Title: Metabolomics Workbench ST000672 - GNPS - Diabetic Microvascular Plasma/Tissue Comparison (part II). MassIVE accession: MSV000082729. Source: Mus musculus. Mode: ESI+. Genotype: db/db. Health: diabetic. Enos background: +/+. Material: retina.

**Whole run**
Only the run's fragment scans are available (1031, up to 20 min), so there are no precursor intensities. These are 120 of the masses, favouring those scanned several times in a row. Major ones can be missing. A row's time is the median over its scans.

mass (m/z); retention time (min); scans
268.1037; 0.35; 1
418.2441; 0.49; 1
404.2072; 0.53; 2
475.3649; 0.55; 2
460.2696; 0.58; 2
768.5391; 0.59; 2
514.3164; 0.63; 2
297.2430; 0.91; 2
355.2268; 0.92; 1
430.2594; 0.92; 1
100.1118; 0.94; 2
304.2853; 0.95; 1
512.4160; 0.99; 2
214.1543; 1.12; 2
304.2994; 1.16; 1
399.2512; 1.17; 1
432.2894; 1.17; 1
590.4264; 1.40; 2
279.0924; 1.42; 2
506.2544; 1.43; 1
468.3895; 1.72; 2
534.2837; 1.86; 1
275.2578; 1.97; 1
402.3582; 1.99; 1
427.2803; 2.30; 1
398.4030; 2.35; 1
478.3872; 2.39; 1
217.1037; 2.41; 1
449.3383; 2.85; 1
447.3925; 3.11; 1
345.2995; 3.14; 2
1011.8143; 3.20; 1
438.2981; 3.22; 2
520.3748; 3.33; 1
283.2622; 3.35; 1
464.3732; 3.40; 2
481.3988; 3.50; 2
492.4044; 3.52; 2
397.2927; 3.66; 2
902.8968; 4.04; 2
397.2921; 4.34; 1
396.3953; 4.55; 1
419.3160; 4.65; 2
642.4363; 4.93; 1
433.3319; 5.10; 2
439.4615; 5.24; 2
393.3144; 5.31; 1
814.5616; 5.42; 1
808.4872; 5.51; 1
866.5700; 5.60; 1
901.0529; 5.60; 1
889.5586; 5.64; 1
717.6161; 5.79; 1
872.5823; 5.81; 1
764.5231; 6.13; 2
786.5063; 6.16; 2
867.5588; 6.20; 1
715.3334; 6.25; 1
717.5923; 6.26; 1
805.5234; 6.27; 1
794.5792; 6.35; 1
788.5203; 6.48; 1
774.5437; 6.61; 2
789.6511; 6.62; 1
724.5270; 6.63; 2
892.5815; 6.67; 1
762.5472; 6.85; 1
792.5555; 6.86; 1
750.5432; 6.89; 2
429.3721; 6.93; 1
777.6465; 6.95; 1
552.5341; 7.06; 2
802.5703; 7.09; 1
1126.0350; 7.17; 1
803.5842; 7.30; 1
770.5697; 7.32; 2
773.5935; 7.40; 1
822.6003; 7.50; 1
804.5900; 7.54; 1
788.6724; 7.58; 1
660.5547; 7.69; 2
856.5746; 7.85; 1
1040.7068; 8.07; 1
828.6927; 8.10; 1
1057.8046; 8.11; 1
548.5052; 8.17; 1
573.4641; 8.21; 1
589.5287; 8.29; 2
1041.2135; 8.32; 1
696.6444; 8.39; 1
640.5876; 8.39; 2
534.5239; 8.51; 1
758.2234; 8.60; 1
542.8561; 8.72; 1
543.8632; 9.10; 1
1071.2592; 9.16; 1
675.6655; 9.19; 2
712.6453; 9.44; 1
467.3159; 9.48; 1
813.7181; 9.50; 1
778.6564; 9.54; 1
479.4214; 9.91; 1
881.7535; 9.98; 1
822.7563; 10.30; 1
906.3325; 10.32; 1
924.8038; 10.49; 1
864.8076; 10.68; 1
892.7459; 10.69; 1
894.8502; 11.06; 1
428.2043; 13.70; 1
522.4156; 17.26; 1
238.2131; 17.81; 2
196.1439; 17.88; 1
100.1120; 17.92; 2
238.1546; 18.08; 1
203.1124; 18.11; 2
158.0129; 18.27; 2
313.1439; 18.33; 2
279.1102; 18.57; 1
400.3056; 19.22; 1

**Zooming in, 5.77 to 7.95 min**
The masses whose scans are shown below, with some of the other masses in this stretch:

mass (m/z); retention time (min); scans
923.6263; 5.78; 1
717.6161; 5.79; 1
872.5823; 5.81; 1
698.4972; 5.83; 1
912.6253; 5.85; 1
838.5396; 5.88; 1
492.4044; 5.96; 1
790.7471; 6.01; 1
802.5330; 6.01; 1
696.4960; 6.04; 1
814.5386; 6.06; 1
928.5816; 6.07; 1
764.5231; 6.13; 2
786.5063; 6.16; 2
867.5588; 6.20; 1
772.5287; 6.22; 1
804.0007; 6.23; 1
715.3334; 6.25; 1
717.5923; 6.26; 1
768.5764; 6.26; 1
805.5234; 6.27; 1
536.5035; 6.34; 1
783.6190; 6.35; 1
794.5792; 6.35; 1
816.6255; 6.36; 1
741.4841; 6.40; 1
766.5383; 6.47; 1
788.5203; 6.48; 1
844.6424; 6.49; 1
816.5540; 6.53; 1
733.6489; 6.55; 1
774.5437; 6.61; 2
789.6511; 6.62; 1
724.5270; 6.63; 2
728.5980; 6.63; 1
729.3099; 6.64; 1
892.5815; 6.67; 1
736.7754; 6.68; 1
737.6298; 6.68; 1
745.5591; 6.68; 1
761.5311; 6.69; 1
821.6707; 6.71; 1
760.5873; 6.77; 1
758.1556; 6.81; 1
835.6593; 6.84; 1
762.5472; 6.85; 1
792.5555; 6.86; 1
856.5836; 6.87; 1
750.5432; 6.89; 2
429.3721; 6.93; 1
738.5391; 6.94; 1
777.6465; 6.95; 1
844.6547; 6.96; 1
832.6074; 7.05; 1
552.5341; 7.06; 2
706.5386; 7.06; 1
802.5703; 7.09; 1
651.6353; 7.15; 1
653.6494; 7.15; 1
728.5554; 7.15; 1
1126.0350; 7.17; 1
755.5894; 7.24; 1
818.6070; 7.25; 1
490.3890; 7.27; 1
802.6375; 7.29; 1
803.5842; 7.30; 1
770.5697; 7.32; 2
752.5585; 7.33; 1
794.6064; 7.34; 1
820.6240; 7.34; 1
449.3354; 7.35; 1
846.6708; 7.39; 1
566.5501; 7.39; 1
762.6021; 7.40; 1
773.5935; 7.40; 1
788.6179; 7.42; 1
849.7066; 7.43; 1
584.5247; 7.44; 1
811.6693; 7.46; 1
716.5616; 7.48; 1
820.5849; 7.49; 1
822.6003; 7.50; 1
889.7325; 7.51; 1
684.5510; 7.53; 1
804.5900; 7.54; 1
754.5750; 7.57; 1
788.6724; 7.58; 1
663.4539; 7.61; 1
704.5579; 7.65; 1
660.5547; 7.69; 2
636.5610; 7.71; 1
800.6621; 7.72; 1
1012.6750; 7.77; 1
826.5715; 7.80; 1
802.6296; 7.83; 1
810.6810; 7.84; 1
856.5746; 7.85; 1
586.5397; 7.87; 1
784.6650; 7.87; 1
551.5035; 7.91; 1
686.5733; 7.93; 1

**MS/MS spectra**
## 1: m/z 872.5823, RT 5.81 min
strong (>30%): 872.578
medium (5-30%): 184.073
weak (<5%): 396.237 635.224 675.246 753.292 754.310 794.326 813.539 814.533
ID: Probably PC 42:9;O, C50H82NO9P, as [M+H]+.
Assigned peaks:
184.073 = C5H15NO4P+
396.237 = C21H34NO6+
813.539 = C48H78O8P+ (C2H5NO lost)
814.533 = C47H77NO8P+ (C3H6O lost)
872.578 = C50H83NO9P+ (precursor)

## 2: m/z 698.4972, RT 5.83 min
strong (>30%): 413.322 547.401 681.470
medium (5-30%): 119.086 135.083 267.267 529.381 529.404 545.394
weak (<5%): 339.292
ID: Ion formula probably C42H68NO7+.
Assigned peaks:
119.086 = C9H11+
267.267 = C18H35O+
547.401 = C33H55O6+
681.470 = C42H65O7+ (NH3 lost)

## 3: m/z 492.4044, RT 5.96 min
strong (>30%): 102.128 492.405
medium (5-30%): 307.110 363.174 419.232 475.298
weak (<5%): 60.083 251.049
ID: Ion formula probably C30H54NO4+. The call may need more than this one scan.

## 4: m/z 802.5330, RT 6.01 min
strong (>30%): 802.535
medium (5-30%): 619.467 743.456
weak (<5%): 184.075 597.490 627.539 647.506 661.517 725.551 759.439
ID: Ion formula probably C44H78NNaO8P+.
Assigned peaks:
627.539 = C41H71O4+
661.517 = C42H70NaO4+
725.551 = C42H78O7P+ (C2NNaO lost)
802.535 = C44H78NNaO8P+ (precursor)

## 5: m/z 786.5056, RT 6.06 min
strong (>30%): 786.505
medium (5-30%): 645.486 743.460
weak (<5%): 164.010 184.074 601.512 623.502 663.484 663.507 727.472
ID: Ion formula probably C43H74NNaO8P+.
Assigned peaks:
645.486 = C41H66NaO4+
743.460 = C41H69NaO8P+ (C2H5N lost)
786.505 = C43H74NNaO8P+ (precursor)

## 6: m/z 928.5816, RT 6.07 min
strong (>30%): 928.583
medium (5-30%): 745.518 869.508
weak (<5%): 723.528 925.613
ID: Ion formula probably C47H88NNaO13P+. Another ion of the same compound would help confirm this.

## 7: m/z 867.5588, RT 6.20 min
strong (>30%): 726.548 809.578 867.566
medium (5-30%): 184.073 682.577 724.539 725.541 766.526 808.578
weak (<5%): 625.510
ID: Ion formula probably C46H84NaO11S+. Another ion of the same compound would help confirm this.

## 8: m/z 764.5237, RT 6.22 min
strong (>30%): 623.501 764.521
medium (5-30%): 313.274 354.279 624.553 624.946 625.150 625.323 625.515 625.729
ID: Lipid: PE 38:6 (C43H74NO8P, [M+H]+). Only the total of carbons and double bonds is known.
Assigned peaks:
313.274 = C19H37O3+
764.521 = C43H75NO8P+ (precursor)

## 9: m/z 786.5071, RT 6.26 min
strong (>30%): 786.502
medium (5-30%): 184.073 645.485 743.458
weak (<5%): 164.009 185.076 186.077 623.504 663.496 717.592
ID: Elutes with scan 8, and the two masses fit one molecule, C43H74NO8P, as [M+H]+ there and [M+Na]+ here. That would make the ion C43H74NNaO8P+.
Assigned peaks:
164.009 = C2H8NNaO4P+
186.077 = C8H12NO4+
743.458 = C41H69NaO8P+ (C2H5N lost)
786.502 = C43H74NNaO8P+ (precursor)

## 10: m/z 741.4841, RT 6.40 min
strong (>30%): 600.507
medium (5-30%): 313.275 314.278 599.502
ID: Ion formula probably C42H71NaO7P+. Another ion of the same compound would help confirm this.

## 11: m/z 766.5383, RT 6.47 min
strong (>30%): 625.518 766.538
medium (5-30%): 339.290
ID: Lipid: PE 38:5 (C43H76NO8P, [M+H]+).
Assigned peaks:
339.290 = C21H39O3+
766.538 = C43H77NO8P+ (precursor)

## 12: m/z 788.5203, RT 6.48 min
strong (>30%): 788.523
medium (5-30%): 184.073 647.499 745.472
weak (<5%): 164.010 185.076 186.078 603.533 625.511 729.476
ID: Appears at about the same time as scan 11, and the two masses fit one molecule, C43H76NO8P, as [M+H]+ there and [M+Na]+ here. The ion is then C43H76NNaO8P+.

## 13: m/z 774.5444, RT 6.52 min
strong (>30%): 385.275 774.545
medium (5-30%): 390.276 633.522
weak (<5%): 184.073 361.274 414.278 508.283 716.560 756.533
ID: Composition C45H77NO7P+; not identified further.
Assigned peaks:
184.073 = C5H15NO4P+
361.274 = C23H37O3+
390.276 = C20H41NO4P+
508.283 = C27H43NO6P+
756.533 = C45H75NO6P+ (H2O lost)
774.545 = C45H77NO7P+ (precursor)

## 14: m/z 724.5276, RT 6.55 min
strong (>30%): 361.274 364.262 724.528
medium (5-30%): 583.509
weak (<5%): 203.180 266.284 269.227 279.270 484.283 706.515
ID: Tentatively the lipid PE O-36:5 (C41H74NO7P, [M+H]+).
Assigned peaks:
203.180 = C15H23+
266.284 = C18H36N+
279.270 = C19H35O+
361.274 = C23H37O3+
484.283 = C25H43NO6P+
583.509 = C39H67O3+
706.515 = C41H73NO6P+ (H2O lost)
724.528 = C41H75NO7P+ (precursor)

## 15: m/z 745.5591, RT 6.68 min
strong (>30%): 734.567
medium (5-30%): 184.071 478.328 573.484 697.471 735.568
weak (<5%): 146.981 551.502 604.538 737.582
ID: Ion formula probably C43H78NaO8+. Another ion of the same compound would help confirm this. Some main peaks are unassigned, so the spectrum may be mixed.

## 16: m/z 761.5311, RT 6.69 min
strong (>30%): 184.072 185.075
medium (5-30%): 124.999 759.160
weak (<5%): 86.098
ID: Probably SM 38:8;O3, C43H73N2O7P, as [M+H]+.
Assigned peaks:
184.072 = C5H15NO4P+

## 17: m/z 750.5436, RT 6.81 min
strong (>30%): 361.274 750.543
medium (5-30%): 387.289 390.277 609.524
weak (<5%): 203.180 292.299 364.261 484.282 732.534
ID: Likely formula C43H76NO7P ([M+H]+, ion C43H77NO7P+).
Assigned peaks:
203.180 = C15H23+
292.299 = C20H38N+
361.274 = C23H37O3+
387.289 = C25H39O3+
484.282 = C25H43NO6P+
732.534 = C43H75NO6P+ (H2O lost)
750.543 = C43H77NO7P+ (precursor)

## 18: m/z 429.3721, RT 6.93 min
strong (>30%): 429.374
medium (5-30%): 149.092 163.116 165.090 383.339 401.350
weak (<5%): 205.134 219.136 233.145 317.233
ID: Ion formula probably C29H49O2+.

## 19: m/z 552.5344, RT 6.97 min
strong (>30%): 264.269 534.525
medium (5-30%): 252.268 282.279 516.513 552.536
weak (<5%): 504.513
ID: Fragments are those of a ceramide. Mass fits Cer 18:1;O2/17:0, C35H69NO3, as [M+H]+.
Assigned peaks:
252.268 = C17H34N+
264.269 = C18H34N+
282.279 = C18H36NO+
516.513 = C35H66NO+ (2 H2O lost)
534.525 = C35H68NO2+ (H2O lost)
552.536 = C35H70NO3+ (precursor)

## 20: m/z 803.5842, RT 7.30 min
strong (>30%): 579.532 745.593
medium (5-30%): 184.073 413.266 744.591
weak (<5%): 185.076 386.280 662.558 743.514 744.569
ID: Ion formula probably C46H84KO8+. Another ion of the same compound would help confirm this.

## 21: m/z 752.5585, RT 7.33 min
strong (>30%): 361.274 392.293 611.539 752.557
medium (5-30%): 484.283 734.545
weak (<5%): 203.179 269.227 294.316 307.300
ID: Lipid PE O-38:5 (C43H78NO7P, [M+H]+); chains and positions are not fixed.
Assigned peaks:
203.179 = C15H23+
269.227 = C20H29+
294.316 = C20H40N+
307.300 = C21H39O+
361.274 = C23H37O3+
484.283 = C25H43NO6P+
611.539 = C41H71O3+
734.545 = C43H77NO6P+ (H2O lost)
752.557 = C43H79NO7P+ (precursor)

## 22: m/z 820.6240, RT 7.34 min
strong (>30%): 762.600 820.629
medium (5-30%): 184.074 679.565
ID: Ion formula probably C48H87NO7P+. This scan alone may not settle the call. Some main peaks are unassigned, so the spectrum may be mixed.

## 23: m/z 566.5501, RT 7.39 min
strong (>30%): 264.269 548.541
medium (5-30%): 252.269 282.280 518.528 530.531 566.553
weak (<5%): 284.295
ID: Lipid: Cer 18:1;O2/18:0 (C36H71NO3, [M+H]+).
Assigned peaks:
252.269 = C17H34N+
264.269 = C18H34N+
282.280 = C18H36NO+
518.528 = C35H68NO+ (CH4O2 lost)
530.531 = C36H68NO+ (2 H2O lost)
548.541 = C36H70NO2+ (H2O lost)
566.553 = C36H72NO3+ (precursor)

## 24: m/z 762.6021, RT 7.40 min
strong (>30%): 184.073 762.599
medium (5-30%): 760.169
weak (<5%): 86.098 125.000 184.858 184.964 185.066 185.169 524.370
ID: Fragments are those of a phosphatidylcholine. Mass fits PC 34:0, C42H84NO8P, as [M+H]+.
Assigned peaks:
125.000 = C2H6O4P+
184.073 = C5H15NO4P+
524.370 = C26H55NO7P+
762.599 = C42H85NO8P+ (precursor)

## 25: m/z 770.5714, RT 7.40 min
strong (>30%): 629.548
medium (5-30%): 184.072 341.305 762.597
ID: Composition C43H81NO8P+; not identified further. Class: Glycerophospholipids.
Assigned peaks:
184.072 = C5H15NO4P+
341.305 = C21H41O3+
629.548 = C41H73O4+

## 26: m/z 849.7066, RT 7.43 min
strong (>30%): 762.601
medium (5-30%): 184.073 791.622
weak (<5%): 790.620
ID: Composition C47H98N2O8P+; not identified further.
Assigned peaks:
184.073 = C5H15NO4P+
762.601 = C42H85NO8P+ (C5H13N lost)

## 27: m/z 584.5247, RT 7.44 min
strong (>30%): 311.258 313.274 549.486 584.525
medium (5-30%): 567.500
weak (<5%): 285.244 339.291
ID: DG 16:0_16:1, C35H66O5, [M+NH4]+; diacylglycerol by its class-specific fragments.
Assigned peaks:
311.258 = C19H35O3+
313.274 = C19H37O3+
549.486 = C35H65O4+ (H2O + NH3 lost)
567.500 = C35H67O5+ (NH3 lost)
584.525 = C35H70NO5+ (precursor)

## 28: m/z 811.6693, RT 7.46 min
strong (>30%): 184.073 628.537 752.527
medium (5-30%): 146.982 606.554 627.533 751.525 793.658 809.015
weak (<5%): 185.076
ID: Lipid SM 42:3;O2 (C47H91N2O6P, [M+H]+); chains and positions are not fixed.

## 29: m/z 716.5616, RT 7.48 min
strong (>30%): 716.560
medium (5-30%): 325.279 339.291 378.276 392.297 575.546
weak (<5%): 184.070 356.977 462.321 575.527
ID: Composition C40H79NO7P+; not identified further. Class: Glycerophospholipids.
Assigned peaks:
339.291 = C21H39O3+
378.276 = C19H41NO4P+
392.297 = C27H38NO+
716.560 = C40H79NO7P+ (precursor)

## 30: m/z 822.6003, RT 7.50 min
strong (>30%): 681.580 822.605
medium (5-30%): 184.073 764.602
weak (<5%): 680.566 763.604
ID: Composition C47H85NO8P+; not identified further.

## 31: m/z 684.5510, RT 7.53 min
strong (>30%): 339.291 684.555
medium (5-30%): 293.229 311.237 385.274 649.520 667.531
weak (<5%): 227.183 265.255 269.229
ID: Likely formula C43H70O5 ([M+NH4]+, ion C43H74NO5+).
Assigned peaks:
293.229 = C22H29+
311.237 = C22H31O+
339.291 = C21H39O3+
385.274 = C25H37O3+
649.520 = C43H69O4+ (H2O + NH3 lost)
667.531 = C43H71O5+ (NH3 lost)
684.555 = C43H74NO5+ (precursor)

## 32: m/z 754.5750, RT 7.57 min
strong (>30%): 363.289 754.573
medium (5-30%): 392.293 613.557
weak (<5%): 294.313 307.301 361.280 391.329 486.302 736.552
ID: Tentatively the lipid PE O-38:4 (C43H80NO7P, [M+H]+).
Assigned peaks:
307.301 = C21H39O+
363.289 = C23H39O3+
486.302 = C25H45NO6P+
613.557 = C41H73O3+
754.573 = C43H81NO7P+ (precursor)

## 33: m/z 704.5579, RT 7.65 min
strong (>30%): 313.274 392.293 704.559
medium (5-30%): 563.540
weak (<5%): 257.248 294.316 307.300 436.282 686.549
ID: Likely formula C39H78NO7P ([M+H]+, ion C39H79NO7P+). Class: Glycerophospholipids.
Assigned peaks:
294.316 = C20H40N+
307.300 = C21H39O+
313.274 = C19H37O3+
392.293 = C20H43NO4P+
436.282 = C21H43NO6P+
563.540 = C37H71O3+
686.549 = C39H77NO6P+ (H2O lost)
704.559 = C39H79NO7P+ (precursor)

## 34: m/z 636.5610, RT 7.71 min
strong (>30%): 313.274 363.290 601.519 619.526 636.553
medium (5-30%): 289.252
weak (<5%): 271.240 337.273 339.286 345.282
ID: Likely formula C39H70O5 ([M+NH4]+, ion C39H74NO5+).
Assigned peaks:
289.252 = C20H33O+
313.274 = C19H37O3+
363.290 = C23H39O3+
601.519 = C39H69O4+ (H2O + NH3 lost)
619.526 = C39H71O5+ (NH3 lost)
636.553 = C39H74NO5+ (precursor)

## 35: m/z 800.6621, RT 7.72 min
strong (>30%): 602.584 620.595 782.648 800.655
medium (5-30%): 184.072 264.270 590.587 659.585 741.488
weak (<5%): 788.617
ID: Likely formula C46H89NO9 ([M+H]+, ion C46H90NO9+).
Assigned peaks:
264.270 = C18H34N+
590.587 = C39H76NO2+
602.584 = C40H76NO2+
620.595 = C40H78NO3+
659.585 = C39H79O7+
782.648 = C46H88NO8+ (H2O lost)
800.655 = C46H90NO9+ (precursor)

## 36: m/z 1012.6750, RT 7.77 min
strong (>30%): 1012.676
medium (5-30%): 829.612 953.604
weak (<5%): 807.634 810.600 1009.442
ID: Ion formula probably C60H96NNaO8P+.
Assigned peaks:
953.604 = C57H87NaO8P+ (C3H9N lost)
1012.676 = C60H96NNaO8P+ (precursor)

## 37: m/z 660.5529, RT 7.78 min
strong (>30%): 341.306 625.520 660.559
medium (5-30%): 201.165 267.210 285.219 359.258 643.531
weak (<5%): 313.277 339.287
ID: The fragments point to diacylglycerol: DG 18:0_20:5, C41H70O5, [M+NH4]+.
Assigned peaks:
201.165 = C15H21+
267.210 = C20H27+
341.306 = C21H41O3+
359.258 = C23H35O3+
625.520 = C41H69O4+ (H2O + NH3 lost)
643.531 = C41H71O5+ (NH3 lost)
660.559 = C41H74NO5+ (precursor)

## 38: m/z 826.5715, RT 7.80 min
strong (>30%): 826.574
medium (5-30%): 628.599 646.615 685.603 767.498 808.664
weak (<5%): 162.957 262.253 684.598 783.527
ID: Ion formula probably C47H82NNaO7P+. Class: Glycerophospholipids. Another ion of the same compound would help confirm this.
Assigned peaks:
646.615 = C42H80NO3+
767.498 = C44H73NaO7P+ (C3H9N lost)
783.527 = C45H77NaO7P+ (C2H5N lost)
826.574 = C47H82NNaO7P+ (precursor)

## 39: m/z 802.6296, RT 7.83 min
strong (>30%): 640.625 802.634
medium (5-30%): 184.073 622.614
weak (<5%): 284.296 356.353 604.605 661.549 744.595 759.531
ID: Likely formula C45H88NO8P ([M+H]+, ion C45H89NO8P+).
Assigned peaks:
184.073 = C5H15NO4P+
604.605 = C40H78NO2+
622.614 = C40H80NO3+
640.625 = C40H82NO4+
802.634 = C45H89NO8P+ (precursor)

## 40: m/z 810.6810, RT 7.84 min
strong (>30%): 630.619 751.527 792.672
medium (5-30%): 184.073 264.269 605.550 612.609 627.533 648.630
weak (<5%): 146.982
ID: Likely formula C48H91NO8 ([M+H]+, ion C48H92NO8+). Class: Sphingolipids.
Assigned peaks:
264.269 = C18H34N+
605.550 = C39H73O4+
612.609 = C42H78NO+
630.619 = C42H80NO2+
648.630 = C42H82NO3+
792.672 = C48H90NO7+ (H2O lost)

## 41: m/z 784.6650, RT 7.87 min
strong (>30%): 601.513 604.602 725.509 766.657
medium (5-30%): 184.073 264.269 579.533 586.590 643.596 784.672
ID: Lipid HexCer 40:1;O2 (C46H89NO8, [M+H]+); chains and positions are not fixed.
Assigned peaks:
264.269 = C18H34N+
579.533 = C37H71O4+
586.590 = C40H76NO+
604.602 = C40H78NO2+
766.657 = C46H88NO7+ (H2O lost)
784.672 = C46H90NO8+ (precursor)

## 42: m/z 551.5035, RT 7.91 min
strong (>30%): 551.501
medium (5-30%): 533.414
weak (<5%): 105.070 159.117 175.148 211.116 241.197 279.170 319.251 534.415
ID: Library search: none. No formula scored well. Small ions: 159.117 C12H15+, 105.070 C8H9+.

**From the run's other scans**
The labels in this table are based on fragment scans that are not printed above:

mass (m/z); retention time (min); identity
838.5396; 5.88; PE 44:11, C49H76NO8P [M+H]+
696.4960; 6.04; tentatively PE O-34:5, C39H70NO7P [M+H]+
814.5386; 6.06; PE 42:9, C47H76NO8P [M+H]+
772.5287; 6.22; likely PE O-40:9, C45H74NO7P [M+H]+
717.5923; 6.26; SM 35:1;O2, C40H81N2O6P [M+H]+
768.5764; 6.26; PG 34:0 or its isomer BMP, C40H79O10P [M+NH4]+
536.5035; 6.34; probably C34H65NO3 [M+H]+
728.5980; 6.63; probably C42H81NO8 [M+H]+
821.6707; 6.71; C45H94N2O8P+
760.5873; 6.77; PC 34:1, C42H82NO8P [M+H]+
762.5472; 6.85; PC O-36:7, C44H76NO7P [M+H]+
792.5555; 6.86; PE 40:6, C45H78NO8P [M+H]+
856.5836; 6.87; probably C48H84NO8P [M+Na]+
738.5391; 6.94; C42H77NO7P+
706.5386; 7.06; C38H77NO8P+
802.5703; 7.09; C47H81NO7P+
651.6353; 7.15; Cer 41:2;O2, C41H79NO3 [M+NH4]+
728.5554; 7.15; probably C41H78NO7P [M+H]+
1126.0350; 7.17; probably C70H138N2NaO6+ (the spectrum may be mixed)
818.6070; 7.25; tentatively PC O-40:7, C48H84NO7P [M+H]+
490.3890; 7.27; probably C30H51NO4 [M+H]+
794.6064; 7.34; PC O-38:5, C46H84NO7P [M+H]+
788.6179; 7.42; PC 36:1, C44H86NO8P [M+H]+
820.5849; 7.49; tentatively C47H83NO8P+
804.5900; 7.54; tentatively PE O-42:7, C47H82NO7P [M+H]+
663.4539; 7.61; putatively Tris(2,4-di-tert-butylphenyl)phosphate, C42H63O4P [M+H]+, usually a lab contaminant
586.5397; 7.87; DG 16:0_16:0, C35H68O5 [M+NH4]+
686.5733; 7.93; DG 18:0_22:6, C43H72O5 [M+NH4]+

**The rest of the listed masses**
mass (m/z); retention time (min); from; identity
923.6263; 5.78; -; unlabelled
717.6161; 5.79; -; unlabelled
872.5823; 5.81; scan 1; likely PC 42:9;O, C50H82NO9P [M+H]+
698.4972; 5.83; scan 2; tentatively C42H68NO7+
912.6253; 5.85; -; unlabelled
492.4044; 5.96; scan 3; tentatively C30H54NO4+
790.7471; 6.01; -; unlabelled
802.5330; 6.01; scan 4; tentatively C44H78NNaO8P+
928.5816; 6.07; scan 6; tentatively C47H88NNaO13P+
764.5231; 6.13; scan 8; PE 38:6, C43H74NO8P [M+H]+
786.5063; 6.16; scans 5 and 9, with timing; probably [M+Na]+ of the molecule that gives 764.5231 (PE 38:6)
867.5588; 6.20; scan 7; tentatively C46H84NaO11S+
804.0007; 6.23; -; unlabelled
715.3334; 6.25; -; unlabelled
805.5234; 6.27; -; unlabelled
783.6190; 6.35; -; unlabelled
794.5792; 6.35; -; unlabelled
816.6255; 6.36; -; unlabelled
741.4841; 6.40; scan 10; tentatively C42H71NaO7P+
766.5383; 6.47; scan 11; PE 38:5, C43H76NO8P [M+H]+
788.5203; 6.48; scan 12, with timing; probably [M+Na]+ of the molecule that gives 766.5383 (PE 38:5)
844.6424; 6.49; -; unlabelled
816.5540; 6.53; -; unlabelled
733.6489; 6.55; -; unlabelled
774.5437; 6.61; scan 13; C45H77NO7P+
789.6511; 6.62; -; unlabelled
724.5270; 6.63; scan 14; tentatively PE O-36:5, C41H74NO7P [M+H]+
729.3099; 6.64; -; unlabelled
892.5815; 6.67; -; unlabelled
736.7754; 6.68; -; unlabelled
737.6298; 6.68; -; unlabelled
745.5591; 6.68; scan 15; tentatively C43H78NaO8+ (the spectrum may be mixed)
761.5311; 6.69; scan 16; likely SM 38:8;O3, C43H73N2O7P [M+H]+
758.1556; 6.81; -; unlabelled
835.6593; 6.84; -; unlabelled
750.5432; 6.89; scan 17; probably C43H76NO7P [M+H]+
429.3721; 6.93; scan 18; tentatively C29H49O2+
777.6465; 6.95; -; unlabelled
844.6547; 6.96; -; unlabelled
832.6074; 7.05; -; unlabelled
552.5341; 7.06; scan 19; Cer 18:1;O2/17:0, C35H69NO3 [M+H]+
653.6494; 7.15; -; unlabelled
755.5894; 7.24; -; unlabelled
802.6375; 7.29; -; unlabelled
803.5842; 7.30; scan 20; tentatively C46H84KO8+
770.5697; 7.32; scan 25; C43H81NO8P+
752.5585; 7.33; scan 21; PE O-38:5, C43H78NO7P [M+H]+
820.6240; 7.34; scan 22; tentatively C48H87NO7P+ (the spectrum may be mixed)
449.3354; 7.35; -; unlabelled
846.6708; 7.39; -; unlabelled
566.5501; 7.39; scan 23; Cer 18:1;O2/18:0, C36H71NO3 [M+H]+
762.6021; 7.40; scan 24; PC 34:0, C42H84NO8P [M+H]+
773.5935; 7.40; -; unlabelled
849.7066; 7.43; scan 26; C47H98N2O8P+
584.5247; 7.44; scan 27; DG 16:0_16:1, C35H66O5 [M+NH4]+
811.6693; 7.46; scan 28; likely SM 42:3;O2, C47H91N2O6P [M+H]+
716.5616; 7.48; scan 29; C40H79NO7P+
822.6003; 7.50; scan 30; probably C47H85NO8P+
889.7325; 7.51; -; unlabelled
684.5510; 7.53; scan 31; probably C43H70O5 [M+NH4]+
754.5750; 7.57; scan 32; tentatively PE O-38:4, C43H80NO7P [M+H]+
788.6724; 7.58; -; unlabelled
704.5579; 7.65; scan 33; probably C39H78NO7P [M+H]+
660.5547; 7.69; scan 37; DG 18:0_20:5, C41H70O5 [M+NH4]+
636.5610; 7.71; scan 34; probably C39H70O5 [M+NH4]+
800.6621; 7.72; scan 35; probably C46H89NO9 [M+H]+
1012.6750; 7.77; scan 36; tentatively C60H96NNaO8P+
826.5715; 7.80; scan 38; tentatively C47H82NNaO7P+
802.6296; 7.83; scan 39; probably C45H88NO8P [M+H]+
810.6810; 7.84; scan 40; probably C48H91NO8 [M+H]+
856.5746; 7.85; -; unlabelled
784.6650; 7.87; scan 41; HexCer 40:1;O2, C46H89NO8 [M+H]+
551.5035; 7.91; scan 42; unlabelled

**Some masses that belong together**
- At 6.13 min, 2 masses probably come from one molecule, PE 38:6 (C43H74NO8P): 764.5231 [M+H]+ and 786.5063 [M+Na]+.
- At 6.47 min, 2 masses probably come from one molecule, PE 38:5 (C43H76NO8P): 766.5383 [M+H]+ and 788.5203 [M+Na]+.